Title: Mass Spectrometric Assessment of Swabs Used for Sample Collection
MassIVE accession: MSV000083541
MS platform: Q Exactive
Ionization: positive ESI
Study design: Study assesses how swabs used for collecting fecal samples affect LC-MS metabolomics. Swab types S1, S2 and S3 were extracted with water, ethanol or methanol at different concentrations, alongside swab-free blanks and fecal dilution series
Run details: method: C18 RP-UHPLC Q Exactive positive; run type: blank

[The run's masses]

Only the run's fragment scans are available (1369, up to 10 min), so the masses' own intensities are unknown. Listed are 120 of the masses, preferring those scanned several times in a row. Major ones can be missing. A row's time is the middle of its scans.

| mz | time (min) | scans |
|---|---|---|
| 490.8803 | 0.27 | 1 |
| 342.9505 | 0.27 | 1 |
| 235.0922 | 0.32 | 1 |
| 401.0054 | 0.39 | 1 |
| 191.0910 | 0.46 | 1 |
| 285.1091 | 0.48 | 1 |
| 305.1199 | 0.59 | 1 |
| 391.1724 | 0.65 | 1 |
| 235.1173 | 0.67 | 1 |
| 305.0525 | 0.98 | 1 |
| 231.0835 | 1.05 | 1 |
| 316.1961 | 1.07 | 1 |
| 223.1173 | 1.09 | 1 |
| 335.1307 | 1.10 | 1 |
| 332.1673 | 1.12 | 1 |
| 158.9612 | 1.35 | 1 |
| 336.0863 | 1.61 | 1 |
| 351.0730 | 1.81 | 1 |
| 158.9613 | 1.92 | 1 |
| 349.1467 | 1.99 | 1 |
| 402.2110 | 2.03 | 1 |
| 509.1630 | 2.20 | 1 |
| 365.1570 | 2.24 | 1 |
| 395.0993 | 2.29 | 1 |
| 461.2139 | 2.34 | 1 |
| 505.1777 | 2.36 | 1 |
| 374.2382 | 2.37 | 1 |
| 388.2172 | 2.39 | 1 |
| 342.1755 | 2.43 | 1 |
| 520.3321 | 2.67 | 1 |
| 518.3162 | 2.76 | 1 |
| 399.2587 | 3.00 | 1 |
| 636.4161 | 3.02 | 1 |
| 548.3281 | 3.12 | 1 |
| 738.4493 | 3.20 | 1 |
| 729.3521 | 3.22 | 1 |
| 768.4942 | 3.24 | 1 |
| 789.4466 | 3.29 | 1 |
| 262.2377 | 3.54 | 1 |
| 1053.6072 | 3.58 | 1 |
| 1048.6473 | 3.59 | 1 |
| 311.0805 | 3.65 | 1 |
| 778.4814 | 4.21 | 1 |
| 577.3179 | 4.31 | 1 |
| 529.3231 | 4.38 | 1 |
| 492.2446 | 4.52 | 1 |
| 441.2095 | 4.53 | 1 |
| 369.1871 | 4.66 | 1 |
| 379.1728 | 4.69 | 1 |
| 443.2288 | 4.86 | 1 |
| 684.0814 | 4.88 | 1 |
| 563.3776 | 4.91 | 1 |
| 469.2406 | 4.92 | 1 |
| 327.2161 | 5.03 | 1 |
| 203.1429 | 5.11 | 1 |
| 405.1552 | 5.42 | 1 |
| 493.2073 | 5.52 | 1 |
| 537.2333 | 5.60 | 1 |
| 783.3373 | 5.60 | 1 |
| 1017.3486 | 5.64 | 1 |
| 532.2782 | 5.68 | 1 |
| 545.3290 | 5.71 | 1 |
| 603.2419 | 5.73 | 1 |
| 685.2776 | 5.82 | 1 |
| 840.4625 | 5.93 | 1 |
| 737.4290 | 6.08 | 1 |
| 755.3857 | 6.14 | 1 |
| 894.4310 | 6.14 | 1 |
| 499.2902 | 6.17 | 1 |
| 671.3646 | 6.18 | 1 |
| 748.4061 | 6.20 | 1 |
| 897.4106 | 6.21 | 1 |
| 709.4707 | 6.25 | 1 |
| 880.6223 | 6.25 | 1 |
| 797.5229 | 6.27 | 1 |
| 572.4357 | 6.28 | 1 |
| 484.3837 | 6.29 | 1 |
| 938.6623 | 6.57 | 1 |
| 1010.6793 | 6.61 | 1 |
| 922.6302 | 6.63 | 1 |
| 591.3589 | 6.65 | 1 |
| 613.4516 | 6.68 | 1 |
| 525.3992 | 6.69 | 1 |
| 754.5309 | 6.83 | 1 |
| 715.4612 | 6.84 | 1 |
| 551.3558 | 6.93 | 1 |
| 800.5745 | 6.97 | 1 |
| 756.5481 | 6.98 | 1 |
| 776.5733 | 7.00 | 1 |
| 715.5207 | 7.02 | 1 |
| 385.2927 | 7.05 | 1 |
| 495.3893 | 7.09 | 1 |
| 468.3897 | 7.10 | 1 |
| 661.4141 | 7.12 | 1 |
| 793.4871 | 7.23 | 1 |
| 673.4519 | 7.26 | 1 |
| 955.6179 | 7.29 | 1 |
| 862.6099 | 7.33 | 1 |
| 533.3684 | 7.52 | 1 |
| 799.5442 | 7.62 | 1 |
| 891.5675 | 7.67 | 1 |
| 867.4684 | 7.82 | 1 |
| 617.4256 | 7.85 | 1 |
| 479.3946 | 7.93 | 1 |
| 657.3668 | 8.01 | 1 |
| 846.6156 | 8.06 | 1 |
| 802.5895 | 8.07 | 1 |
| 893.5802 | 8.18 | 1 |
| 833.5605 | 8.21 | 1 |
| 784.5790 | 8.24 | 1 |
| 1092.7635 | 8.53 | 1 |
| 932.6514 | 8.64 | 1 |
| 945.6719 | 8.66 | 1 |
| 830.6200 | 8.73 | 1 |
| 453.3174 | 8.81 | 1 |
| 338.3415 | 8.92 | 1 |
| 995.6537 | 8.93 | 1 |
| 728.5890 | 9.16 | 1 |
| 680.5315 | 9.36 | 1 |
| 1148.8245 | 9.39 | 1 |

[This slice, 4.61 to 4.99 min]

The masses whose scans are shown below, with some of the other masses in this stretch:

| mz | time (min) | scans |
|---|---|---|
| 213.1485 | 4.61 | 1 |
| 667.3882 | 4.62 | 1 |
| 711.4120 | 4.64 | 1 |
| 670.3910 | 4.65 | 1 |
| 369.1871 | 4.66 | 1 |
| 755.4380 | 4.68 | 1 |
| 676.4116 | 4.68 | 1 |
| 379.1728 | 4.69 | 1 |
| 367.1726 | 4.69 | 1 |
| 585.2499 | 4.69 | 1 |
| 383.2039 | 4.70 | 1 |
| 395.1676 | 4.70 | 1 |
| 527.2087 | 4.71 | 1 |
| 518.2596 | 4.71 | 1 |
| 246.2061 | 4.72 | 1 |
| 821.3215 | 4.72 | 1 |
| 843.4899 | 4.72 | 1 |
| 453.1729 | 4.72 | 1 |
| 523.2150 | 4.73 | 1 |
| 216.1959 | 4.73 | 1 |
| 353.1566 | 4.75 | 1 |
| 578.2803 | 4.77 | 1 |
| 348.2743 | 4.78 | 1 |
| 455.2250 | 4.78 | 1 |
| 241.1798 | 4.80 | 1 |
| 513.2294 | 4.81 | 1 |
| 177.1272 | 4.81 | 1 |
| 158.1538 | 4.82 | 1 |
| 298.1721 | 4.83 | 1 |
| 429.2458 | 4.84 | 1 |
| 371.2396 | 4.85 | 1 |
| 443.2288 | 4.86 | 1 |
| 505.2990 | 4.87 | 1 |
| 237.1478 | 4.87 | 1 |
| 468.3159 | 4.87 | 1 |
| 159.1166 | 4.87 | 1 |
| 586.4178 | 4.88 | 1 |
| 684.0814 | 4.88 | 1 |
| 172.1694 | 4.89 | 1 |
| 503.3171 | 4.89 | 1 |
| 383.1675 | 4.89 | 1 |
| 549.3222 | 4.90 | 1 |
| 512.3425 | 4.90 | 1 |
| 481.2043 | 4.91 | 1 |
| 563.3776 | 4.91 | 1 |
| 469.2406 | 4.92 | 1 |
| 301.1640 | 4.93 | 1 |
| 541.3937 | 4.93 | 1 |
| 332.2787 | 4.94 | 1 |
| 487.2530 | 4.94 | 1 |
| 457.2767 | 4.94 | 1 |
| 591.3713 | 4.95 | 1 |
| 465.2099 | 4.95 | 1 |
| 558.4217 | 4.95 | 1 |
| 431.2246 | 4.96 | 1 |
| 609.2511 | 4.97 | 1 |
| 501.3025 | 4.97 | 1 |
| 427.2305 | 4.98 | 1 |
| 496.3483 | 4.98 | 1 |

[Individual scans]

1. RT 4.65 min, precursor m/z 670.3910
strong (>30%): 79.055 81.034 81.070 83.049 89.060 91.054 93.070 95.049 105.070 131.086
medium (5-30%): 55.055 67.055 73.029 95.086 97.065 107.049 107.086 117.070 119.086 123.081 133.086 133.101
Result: Fragments with one fitting formula: 131.086 C10H11+, 119.086 C9H11+, 117.070 C9H9+, 107.086 C8H11+, 105.070 C8H9+, 95.086 C7H11+, 93.070 C7H9+, 91.054 C7H7+, 89.060 C4H9O2+, 81.070 C6H9+, 81.034 C5H5O+, 79.055 C6H7+, 73.029 C3H5O2+, 67.055 C5H7+, 55.055 C4H7+. Possible markers: 91.054 (benzyl or tropylium), 89.060 (polyethylene glycol unit). Formula: undetermined. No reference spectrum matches.

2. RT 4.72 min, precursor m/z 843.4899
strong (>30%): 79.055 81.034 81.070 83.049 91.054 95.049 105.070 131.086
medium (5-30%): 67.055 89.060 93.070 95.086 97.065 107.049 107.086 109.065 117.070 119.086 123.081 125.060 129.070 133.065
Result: Fragments with one fitting formula: 131.086 C10H11+, 129.070 C10H9+, 119.086 C9H11+, 117.070 C9H9+, 107.086 C8H11+, 105.070 C8H9+, 95.086 C7H11+, 93.070 C7H9+, 91.054 C7H7+, 89.060 C4H9O2+, 81.070 C6H9+, 81.034 C5H5O+, 79.055 C6H7+, 67.055 C5H7+. Possible markers: 91.054 (benzyl or tropylium), 89.060 (polyethylene glycol unit). Formula: undetermined. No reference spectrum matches.

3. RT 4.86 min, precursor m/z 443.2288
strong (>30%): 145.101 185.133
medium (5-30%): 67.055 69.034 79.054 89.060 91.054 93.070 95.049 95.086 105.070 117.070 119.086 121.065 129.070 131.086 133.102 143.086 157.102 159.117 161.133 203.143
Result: Ion C22H35O9+, likely [M+H]+ of C22H34O9; structure open.
Assigned peaks: 203.143: C14H19O+; 185.133: C14H17+; 161.133: C12H17+; 159.117: C12H15+; 157.102: C12H13+; 145.101: C11H13+; 143.086: C11H11+; 131.086: C10H11+; 129.070: C10H9+; 121.065: C8H9O+; 119.086: C9H11+; 117.070: C9H9+; 105.070: C8H9+; 95.086: C7H11+; 95.049: C6H7O+; 93.070: C7H9+; 91.054: C7H7+; 89.060: C4H9O2+; 79.054: C6H7+; 69.034: C4H5O+; 67.055: C5H7+

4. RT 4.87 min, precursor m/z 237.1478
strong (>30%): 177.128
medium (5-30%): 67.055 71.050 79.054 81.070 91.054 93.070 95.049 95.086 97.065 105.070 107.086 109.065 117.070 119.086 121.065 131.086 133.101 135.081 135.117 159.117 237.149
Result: Ion C14H21O3+, likely [M+H]+ of C14H20O3; structure open.
Assigned peaks: 237.149: C14H21O3+ (precursor); 177.128: C12H17O+; 159.117: C12H15+; 135.117: C10H15+; 135.081: C9H11O+; 131.086: C10H11+; 121.065: C8H9O+; 119.086: C9H11+; 117.070: C9H9+; 109.065: C7H9O+; 107.086: C8H11+; 105.070: C8H9+; 97.065: C6H9O+; 95.086: C7H11+; 95.049: C6H7O+; 93.070: C7H9+; 91.054: C7H7+; 81.070: C6H9+; 79.054: C6H7+; 71.050: C4H7O+; 67.055: C5H7+

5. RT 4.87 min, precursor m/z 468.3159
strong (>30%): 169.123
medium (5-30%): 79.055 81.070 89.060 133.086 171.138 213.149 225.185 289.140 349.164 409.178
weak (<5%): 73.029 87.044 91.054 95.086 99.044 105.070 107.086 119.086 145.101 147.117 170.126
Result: Ion C22H46NO9+, likely [M+NH4]+ of C22H42O9; structure open.
Assigned peaks: 225.185: C14H25O2+; 213.149: C12H21O3+; 171.138: C10H19O2+; 169.123: C10H17O2+; 147.117: C11H15+; 119.086: C9H11+; 107.086: C8H11+; 99.044: C5H7O2+; 91.054: C7H7+; 89.060: C4H9O2+; 87.044: C4H7O2+; 81.070: C6H9+; 79.055: C6H7+

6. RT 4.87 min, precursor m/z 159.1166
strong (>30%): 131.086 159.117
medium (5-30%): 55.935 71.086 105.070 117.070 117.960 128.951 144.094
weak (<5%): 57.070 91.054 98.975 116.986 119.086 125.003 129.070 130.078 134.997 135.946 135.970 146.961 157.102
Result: Ion formula C12H15+; adduct and structure open.
Assigned peaks: 159.117: C12H15+ (precursor); 144.094: C11H12+•; 131.086: C10H11+; 129.070: C10H9+; 119.086: C9H11+; 117.070: C9H9+; 105.070: C8H9+; 91.054: C7H7+; 71.086: C5H11+; 57.070: C4H9+
Structure candidates for C12H16O [M+H-H2O]+, most likely first: 0.09 4,6-dimethyl-1,2,3,4-tetrahydronaphthalen-1-ol, Cc1ccc2c(c1)C(C)CCC2O; 0.09 1,6-dimethyl-3,4-dihydro-2H-naphthalen-1-ol, Cc1ccc2c(c1)CCCC2(C)O; 0.05 4,5-dimethyl-1,2,3,4-tetrahydronaphthalen-1-ol, Cc1cccc2c1C(C)CCC2O; 0.03 2,2,5-trimethyl-1,3-dihydroinden-1-ol, Cc1ccc2c(c1)CC(C)(C)C2O; 0.74 none of these

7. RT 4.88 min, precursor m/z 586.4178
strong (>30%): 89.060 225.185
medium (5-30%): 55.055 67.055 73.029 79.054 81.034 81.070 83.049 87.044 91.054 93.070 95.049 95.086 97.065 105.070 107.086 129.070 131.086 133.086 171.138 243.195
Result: Ion C28H60NO11+, likely [M+NH4]+ of C28H56O11; structure open.
Assigned peaks: 243.195: C14H27O3+; 225.185: C14H25O2+; 171.138: C10H19O2+; 131.086: C10H11+; 129.070: C10H9+; 107.086: C8H11+; 105.070: C8H9+; 97.065: C6H9O+; 95.086: C7H11+; 95.049: C6H7O+; 93.070: C7H9+; 91.054: C7H7+; 89.060: C4H9O2+; 87.044: C4H7O2+; 83.049: C5H7O+; 81.070: C6H9+; 81.034: C5H5O+; 79.054: C6H7+; 73.029: C3H5O2+; 67.055: C5H7+; 55.055: C4H7+

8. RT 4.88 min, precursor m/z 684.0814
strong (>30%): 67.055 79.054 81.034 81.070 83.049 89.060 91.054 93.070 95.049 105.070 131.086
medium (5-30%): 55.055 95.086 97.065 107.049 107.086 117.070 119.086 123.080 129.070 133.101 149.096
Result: Fragments with one fitting formula: 149.096 C10H13O+, 131.086 C10H11+, 129.070 C10H9+, 119.086 C9H11+, 117.070 C9H9+, 107.086 C8H11+, 105.070 C8H9+, 95.086 C7H11+, 93.070 C7H9+, 91.054 C7H7+, 89.060 C4H9O2+, 83.049 C5H7O+, 81.070 C6H9+, 79.054 C6H7+, 67.055 C5H7+, 55.055 C4H7+. Possible markers: 91.054 (benzyl or tropylium), 89.060 (polyethylene glycol unit). Candidate ion formulas, none certain: C30H22NO18+, score 0.28. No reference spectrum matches.

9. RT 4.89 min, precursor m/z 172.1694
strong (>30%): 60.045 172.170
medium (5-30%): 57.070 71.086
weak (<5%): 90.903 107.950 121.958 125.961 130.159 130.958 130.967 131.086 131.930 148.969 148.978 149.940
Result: Ion C10H22NO+, likely [M+H]+ of C10H21NO; structure open.
Assigned peaks: 172.170: C10H22NO+ (precursor); 71.086: C5H11+; 60.045: C2H6NO+; 57.070: C4H9+
Structure candidates for C10H21NO [M+H]+, most likely first: 0.19 N-octylacetamide, CCCCCCCCNC(C)=O; 0.81 none of these

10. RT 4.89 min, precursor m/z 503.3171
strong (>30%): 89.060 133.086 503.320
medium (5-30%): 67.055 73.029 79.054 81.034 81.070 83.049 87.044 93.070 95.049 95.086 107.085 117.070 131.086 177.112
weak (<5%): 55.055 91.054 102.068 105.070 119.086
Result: Fragments with one fitting formula: 131.086 C10H11+, 117.070 C9H9+, 107.085 C8H11+, 95.086 C7H11+, 93.070 C7H9+, 89.060 C4H9O2+, 87.044 C4H7O2+, 81.070 C6H9+, 81.034 C5H5O+, 79.054 C6H7+, 73.029 C3H5O2+, 67.055 C5H7+. Possible markers: 89.060 (polyethylene glycol unit). Formula: undetermined. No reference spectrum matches.

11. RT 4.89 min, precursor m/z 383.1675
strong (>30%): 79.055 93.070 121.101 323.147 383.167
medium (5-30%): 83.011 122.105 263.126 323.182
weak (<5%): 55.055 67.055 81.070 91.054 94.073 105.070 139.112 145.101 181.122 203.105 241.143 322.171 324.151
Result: Ion C17H28NaO8+, likely [M+Na]+ of C17H28O8; structure open. Class: Carboxylic acids and derivatives.
Assigned peaks: 383.167: C17H28NaO8+ (precursor); 323.147: C15H24NaO6+; 263.126: C13H20NaO4+; 121.101: C9H13+; 93.070: C7H9+; 83.011: C2H4NaO2+; 79.055: C6H7+
Structure candidates for C17H28O8 [M+Na]+, most likely first: 0.06 4,6,8-triacetyloxynonan-2-yl acetate, CC(=O)OC(C)CC(CC(CC(C)OC(C)=O)OC(C)=O)OC(C)=O; 0.04 [(2R,3R,4R,5S)-3,4,5-triacetyloxynonan-2-yl] acetate, CCCCC(OC(C)=O)C(OC(C)=O)C(OC(C)=O)C(C)OC(C)=O; 0.90 none of these

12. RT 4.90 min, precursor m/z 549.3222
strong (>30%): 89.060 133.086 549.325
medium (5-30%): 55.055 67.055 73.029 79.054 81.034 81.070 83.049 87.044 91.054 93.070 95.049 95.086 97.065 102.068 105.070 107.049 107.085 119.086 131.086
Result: Ion C25H50NaO11+, likely [M+Na]+ of C25H50O11; structure open. This ion alone may not settle the call.
Assigned peaks: 549.325: C25H50NaO11+ (precursor); 131.086: C10H11+; 119.086: C9H11+; 107.085: C8H11+; 107.049: C7H7O+; 105.070: C8H9+; 97.065: C6H9O+; 95.086: C7H11+; 95.049: C6H7O+; 93.070: C7H9+; 91.054: C7H7+; 89.060: C4H9O2+; 87.044: C4H7O2+; 83.049: C5H7O+; 81.070: C6H9+; 81.034: C5H5O+; 79.054: C6H7+; 73.029: C3H5O2+; 67.055: C5H7+; 55.055: C4H7+

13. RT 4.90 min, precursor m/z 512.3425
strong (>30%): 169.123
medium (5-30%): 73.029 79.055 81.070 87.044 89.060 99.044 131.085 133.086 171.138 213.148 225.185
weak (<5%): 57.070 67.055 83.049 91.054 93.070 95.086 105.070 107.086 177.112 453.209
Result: Ion C24H50NO10+, likely [M+NH4]+ of C24H46O10; structure open.
Assigned peaks: 225.185: C14H25O2+; 213.148: C12H21O3+; 171.138: C10H19O2+; 169.123: C10H17O2+; 131.085: C10H11+; 107.086: C8H11+; 105.070: C8H9+; 99.044: C5H7O2+; 95.086: C7H11+; 93.070: C7H9+; 89.060: C4H9O2+; 87.044: C4H7O2+; 83.049: C5H7O+; 81.070: C6H9+; 79.055: C6H7+; 73.029: C3H5O2+; 67.055: C5H7+; 57.070: C4H9+

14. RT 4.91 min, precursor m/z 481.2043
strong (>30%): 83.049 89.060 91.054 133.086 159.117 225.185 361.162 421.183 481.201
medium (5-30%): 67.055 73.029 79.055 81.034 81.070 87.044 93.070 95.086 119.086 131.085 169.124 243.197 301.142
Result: Losses from the precursor: C2H4O2 to 421.183, C6H12O6 to 301.142. Fragments with one fitting formula: 169.124 C10H17O2+, 159.117 C12H15+, 131.085 C10H11+, 119.086 C9H11+, 95.086 C7H11+, 93.070 C7H9+, 91.054 C7H7+, 89.060 C4H9O2+, 87.044 C4H7O2+, 81.070 C6H9+, 79.055 C6H7+, 73.029 C3H5O2+, 67.055 C5H7+. Possible markers: 91.054 (benzyl or tropylium), 89.060 (polyethylene glycol unit). Candidate ion formulas, none certain: C19H33N2O12+, score 0.29; C22H34NaO10+, score 0.11. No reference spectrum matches.

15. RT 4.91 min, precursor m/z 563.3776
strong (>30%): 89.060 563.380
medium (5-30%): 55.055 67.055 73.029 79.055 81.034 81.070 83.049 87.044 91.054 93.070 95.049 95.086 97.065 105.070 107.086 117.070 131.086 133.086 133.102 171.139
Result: Likely PPG (9), CC(O)COC(C)COC(C)COC(C)COC(C)COC(C)COC(C)COC(C)COC(C)CO (C27H56O10, [M+Na]+). Class: Organooxygen compounds. This ion alone may not settle the call.
Assigned peaks: 563.380: C27H56NaO10+ (precursor); 171.139: C10H19O2+; 131.086: C10H11+; 117.070: C9H9+; 107.086: C8H11+; 105.070: C8H9+; 97.065: C6H9O+; 95.086: C7H11+; 95.049: C6H7O+; 93.070: C7H9+; 91.054: C7H7+; 89.060: C4H9O2+; 87.044: C4H7O2+; 83.049: C5H7O+; 81.070: C6H9+; 81.034: C5H5O+; 79.055: C6H7+; 73.029: C3H5O2+; 67.055: C5H7+; 55.055: C4H7+

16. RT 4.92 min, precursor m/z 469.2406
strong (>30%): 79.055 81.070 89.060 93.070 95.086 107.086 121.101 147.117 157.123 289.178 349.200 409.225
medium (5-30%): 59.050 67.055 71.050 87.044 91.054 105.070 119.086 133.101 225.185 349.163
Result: Losses from the precursor: C6H12O6 to 289.178. Fragments with one fitting formula: 157.123 C9H17O2+, 147.117 C11H15+, 121.101 C9H13+, 119.086 C9H11+, 107.086 C8H11+, 105.070 C8H9+, 95.086 C7H11+, 93.070 C7H9+, 91.054 C7H7+, 89.060 C4H9O2+, 87.044 C4H7O2+, 81.070 C6H9+, 79.055 C6H7+, 71.050 C4H7O+, 67.055 C5H7+, 59.050 C3H7O+. Possible markers: 91.054 (benzyl or tropylium), 89.060 (polyethylene glycol unit). Formula: undetermined. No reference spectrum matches.

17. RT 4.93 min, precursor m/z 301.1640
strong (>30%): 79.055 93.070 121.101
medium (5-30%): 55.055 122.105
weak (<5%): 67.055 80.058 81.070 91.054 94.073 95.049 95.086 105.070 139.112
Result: Ion C15H25O6+, likely [M+H]+ of C15H24O6; structure open.
Assigned peaks: 139.112: C9H15O+; 121.101: C9H13+; 93.070: C7H9+; 81.070: C6H9+; 79.055: C6H7+; 55.055: C4H7+

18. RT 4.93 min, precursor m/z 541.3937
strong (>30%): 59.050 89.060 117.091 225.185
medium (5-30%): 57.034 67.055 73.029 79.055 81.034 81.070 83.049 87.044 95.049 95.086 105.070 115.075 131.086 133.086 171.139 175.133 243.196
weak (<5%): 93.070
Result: Comes out with scan 15, and the two masses fit one molecule, C27H56O10, as [M+Na]+ there and [M+H]+ here. [M+H]+ of C27H56O10; probably PPG (9), CC(O)COC(C)COC(C)COC(C)COC(C)COC(C)COC(C)COC(C)COC(C)CO or a near isomer. Class: Organooxygen compounds.
Assigned peaks: 243.196: C14H27O3+; 225.185: C14H25O2+; 175.133: C9H19O3+; 171.139: C10H19O2+; 131.086: C10H11+; 117.091: C6H13O2+; 115.075: C6H11O2+; 105.070: C8H9+; 95.086: C7H11+; 95.049: C6H7O+; 93.070: C7H9+; 89.060: C4H9O2+; 87.044: C4H7O2+; 83.049: C5H7O+; 81.070: C6H9+; 81.034: C5H5O+; 79.055: C6H7+; 73.029: C3H5O2+; 67.055: C5H7+; 59.050: C3H7O+; 57.034: C3H5O+
Structure candidates for C27H56O10 [M+H]+, most likely first: 0.42 PPG (9), CC(O)COC(C)COC(C)COC(C)COC(C)COC(C)COC(C)COC(C)COC(C)CO; 0.58 none of these

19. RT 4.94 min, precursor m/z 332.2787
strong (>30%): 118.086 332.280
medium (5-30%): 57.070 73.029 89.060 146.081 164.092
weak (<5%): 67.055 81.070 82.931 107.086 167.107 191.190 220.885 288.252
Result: Ion formula C18H38NO4+; adduct and structure open.
Assigned peaks: 332.280: C18H38NO4+ (precursor); 167.107: C10H15O2+; 164.092: C6H14NO4+; 146.081: C6H12NO3+; 118.086: C5H12NO2+; 107.086: C8H11+; 73.029: C3H5O2+; 67.055: C5H7+; 57.070: C4H9+

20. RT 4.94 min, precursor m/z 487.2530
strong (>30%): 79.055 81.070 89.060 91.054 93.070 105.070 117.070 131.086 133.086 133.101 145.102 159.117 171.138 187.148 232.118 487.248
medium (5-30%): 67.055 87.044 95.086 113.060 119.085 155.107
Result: Candidate ion formulas, none certain: C24H39O10+, score 0.71. Under C24H39O10+: assigned ions: 187.148 C14H19+, 171.138 C10H19O2+, 159.117 C12H15+, 155.107 C9H15O2+, 145.102 C11H13+, 131.086 C10H11+, 119.085 C9H11+, 117.070 C9H9+, 113.060 C6H9O2+, 105.070 C8H9+, 95.086 C7H11+, 93.070 C7H9+, 91.054 C7H7+, 89.060 C4H9O2+, 87.044 C4H7O2+, 81.070 C6H9+, 79.055 C6H7+, 67.055 C5H7+. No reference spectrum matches.

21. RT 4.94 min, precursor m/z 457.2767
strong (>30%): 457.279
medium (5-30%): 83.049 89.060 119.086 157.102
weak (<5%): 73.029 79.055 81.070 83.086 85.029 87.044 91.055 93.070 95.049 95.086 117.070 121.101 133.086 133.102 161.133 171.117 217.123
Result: Fragments with one fitting formula: 171.117 C13H15+, 161.133 C12H17+, 157.102 C12H13+, 121.101 C9H13+, 119.086 C9H11+, 117.070 C9H9+, 95.086 C7H11+, 93.070 C7H9+, 91.055 C7H7+, 89.060 C4H9O2+, 87.044 C4H7O2+, 85.029 C4H5O2+, 83.086 C6H11+, 81.070 C6H9+, 79.055 C6H7+, 73.029 C3H5O2+. Possible markers: 89.060 (polyethylene glycol unit). Candidate ion formulas, none certain: C24H41O8+, score 0.24. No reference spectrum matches.

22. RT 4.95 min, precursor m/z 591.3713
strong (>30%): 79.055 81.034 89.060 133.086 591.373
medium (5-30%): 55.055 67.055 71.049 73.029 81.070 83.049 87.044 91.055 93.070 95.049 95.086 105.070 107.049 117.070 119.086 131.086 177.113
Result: Elutes with scan 7, and the two masses fit one molecule, C28H56O11, as [M+NH4]+ there and [M+Na]+ here. So this ion is probably C28H56NaO11+.
Assigned peaks: 591.373: C28H56NaO11+ (precursor); 131.086: C10H11+; 119.086: C9H11+; 117.070: C9H9+; 107.049: C7H7O+; 105.070: C8H9+; 95.086: C7H11+; 95.049: C6H7O+; 93.070: C7H9+; 91.055: C7H7+; 89.060: C4H9O2+; 87.044: C4H7O2+; 83.049: C5H7O+; 81.070: C6H9+; 81.034: C5H5O+; 79.055: C6H7+; 73.029: C3H5O2+; 71.049: C4H7O+; 67.055: C5H7+; 55.055: C4H7+

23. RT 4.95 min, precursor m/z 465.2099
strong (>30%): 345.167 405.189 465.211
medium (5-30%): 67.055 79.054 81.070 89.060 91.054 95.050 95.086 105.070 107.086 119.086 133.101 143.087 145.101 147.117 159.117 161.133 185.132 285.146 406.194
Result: Ion C22H34NaO9+, likely [M+Na]+ of C22H34O9; structure open.
Assigned peaks: 465.211: C22H34NaO9+ (precursor); 405.189: C20H30NaO7+; 345.167: C18H26NaO5+; 285.146: C16H22NaO3+; 185.132: C14H17+; 161.133: C12H17+; 159.117: C12H15+; 147.117: C11H15+; 145.101: C11H13+; 143.087: C11H11+; 119.086: C9H11+; 107.086: C8H11+; 105.070: C8H9+; 95.086: C7H11+; 95.050: C6H7O+; 91.054: C7H7+; 89.060: C4H9O2+; 81.070: C6H9+; 79.054: C6H7+; 67.055: C5H7+

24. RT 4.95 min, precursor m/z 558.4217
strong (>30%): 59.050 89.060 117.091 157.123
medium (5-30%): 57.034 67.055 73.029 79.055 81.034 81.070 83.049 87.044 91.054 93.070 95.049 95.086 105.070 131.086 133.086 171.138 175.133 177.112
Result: Appears at about the same time as scan 15, and the two masses fit one molecule, C27H56O10, as [M+Na]+ there and [M+NH4]+ here. Likely PPG (9), CC(O)COC(C)COC(C)COC(C)COC(C)COC(C)COC(C)COC(C)COC(C)CO (C27H56O10, [M+NH4]+). Class: Organooxygen compounds.
Assigned peaks: 175.133: C9H19O3+; 171.138: C10H19O2+; 157.123: C9H17O2+; 131.086: C10H11+; 117.091: C6H13O2+; 105.070: C8H9+; 95.086: C7H11+; 95.049: C6H7O+; 93.070: C7H9+; 91.054: C7H7+; 89.060: C4H9O2+; 87.044: C4H7O2+; 83.049: C5H7O+; 81.070: C6H9+; 81.034: C5H5O+; 79.055: C6H7+; 73.029: C3H5O2+; 67.055: C5H7+; 59.050: C3H7O+; 57.034: C3H5O+
Structure candidates for C27H56O10 [M+NH4]+, most likely first: 0.79 PPG (9), CC(O)COC(C)COC(C)COC(C)COC(C)COC(C)COC(C)COC(C)COC(C)CO; 0.21 none of these

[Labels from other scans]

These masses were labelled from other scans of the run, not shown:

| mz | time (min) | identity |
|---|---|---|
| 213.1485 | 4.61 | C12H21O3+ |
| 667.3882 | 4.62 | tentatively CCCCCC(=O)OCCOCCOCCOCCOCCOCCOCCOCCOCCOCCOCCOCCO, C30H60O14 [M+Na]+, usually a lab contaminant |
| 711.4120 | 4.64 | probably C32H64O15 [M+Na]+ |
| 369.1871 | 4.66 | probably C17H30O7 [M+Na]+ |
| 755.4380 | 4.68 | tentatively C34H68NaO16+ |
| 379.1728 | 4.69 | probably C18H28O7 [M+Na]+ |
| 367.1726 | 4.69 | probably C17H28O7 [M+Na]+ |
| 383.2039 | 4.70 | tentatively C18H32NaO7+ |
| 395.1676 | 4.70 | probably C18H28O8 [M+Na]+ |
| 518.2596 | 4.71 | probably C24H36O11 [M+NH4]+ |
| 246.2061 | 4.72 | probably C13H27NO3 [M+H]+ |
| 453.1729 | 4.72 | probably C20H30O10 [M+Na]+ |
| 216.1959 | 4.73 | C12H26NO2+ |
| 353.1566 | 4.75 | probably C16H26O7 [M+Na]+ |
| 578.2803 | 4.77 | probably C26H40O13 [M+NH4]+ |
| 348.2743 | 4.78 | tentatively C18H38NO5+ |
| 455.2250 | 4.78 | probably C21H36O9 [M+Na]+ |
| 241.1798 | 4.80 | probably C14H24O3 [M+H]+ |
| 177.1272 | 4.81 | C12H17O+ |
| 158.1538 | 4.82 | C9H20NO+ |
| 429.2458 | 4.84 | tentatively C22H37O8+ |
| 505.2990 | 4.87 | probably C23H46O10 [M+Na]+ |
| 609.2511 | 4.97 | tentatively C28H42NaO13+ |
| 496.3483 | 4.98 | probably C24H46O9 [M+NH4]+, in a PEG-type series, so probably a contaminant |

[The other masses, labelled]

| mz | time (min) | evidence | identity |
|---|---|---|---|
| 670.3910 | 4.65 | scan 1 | unknown |
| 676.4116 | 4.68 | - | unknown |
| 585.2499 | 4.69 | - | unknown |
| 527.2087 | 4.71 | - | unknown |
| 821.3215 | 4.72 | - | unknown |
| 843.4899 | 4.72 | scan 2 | unknown |
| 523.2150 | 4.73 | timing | probably [M+Na]+ of the molecule that gives 518.2596 (C24H36O11) |
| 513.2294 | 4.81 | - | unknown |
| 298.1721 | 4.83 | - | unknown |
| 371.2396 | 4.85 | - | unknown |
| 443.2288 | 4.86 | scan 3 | probably C22H34O9 [M+H]+ |
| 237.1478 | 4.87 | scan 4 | probably C14H20O3 [M+H]+ |
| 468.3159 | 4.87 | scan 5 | probably C22H42O9 [M+NH4]+ |
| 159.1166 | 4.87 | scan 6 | C12H15+ |
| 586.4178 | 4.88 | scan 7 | probably C28H56O11 [M+NH4]+ |
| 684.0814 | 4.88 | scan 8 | unknown |
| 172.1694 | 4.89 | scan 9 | probably C10H21NO [M+H]+ |
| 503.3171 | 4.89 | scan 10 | unknown |
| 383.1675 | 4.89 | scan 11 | probably C17H28O8 [M+Na]+ |
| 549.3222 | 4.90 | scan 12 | probably C25H50O11 [M+Na]+ |
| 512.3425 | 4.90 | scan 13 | probably C24H46O10 [M+NH4]+ |
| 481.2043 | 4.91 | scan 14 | unknown |
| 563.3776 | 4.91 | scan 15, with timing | probably [M+Na]+ of the molecule that gives 541.3937 (likely PPG (9) or an isomer), usually a lab contaminant |
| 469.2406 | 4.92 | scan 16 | unknown |
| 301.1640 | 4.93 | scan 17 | probably C15H24O6 [M+H]+ |
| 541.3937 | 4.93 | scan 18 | likely PPG (9) or an isomer, C27H56O10 [M+H]+, usually a lab contaminant |
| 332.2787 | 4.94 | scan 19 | C18H38NO4+ |
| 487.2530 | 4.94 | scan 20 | unknown |
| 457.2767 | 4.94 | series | probably an ethoxylated polymer, in a series 44.026 Da apart in neutral mass |
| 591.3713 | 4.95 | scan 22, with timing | probably [M+Na]+ of the molecule that gives 586.4178 (C28H56O11) |
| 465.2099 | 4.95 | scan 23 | probably C22H34O9 [M+Na]+ |
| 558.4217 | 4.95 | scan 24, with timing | probably [M+NH4]+ of the molecule that gives 541.3937 (likely PPG (9) or an isomer), usually a lab contaminant |
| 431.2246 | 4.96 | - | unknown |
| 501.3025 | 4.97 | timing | probably [M+Na]+ of the molecule that gives 496.3483 (C24H46O9), in a PEG-type series, so probably a contaminant |
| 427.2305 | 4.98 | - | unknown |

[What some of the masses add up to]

- At 4.71 min, 2 masses probably come from one molecule, C24H36O11: 518.2596 [M+NH4]+ and 523.2150 [M+Na]+.
- At 4.88 min, 2 masses probably come from one molecule, C28H56O11: 586.4178 [M+NH4]+ and 591.3713 [M+Na]+.
- At 4.93 min, 3 masses probably come from one molecule, likely PPG (9) or an isomer (C27H56O10), usually a lab contaminant: 541.3937 [M+H]+, 563.3776 [M+Na]+ and 558.4217 [M+NH4]+.
- At 4.98 min, 2 masses probably come from one molecule, C24H46O9, in a PEG-type series, so probably a contaminant: 496.3483 [M+NH4]+ and 501.3025 [M+Na]+.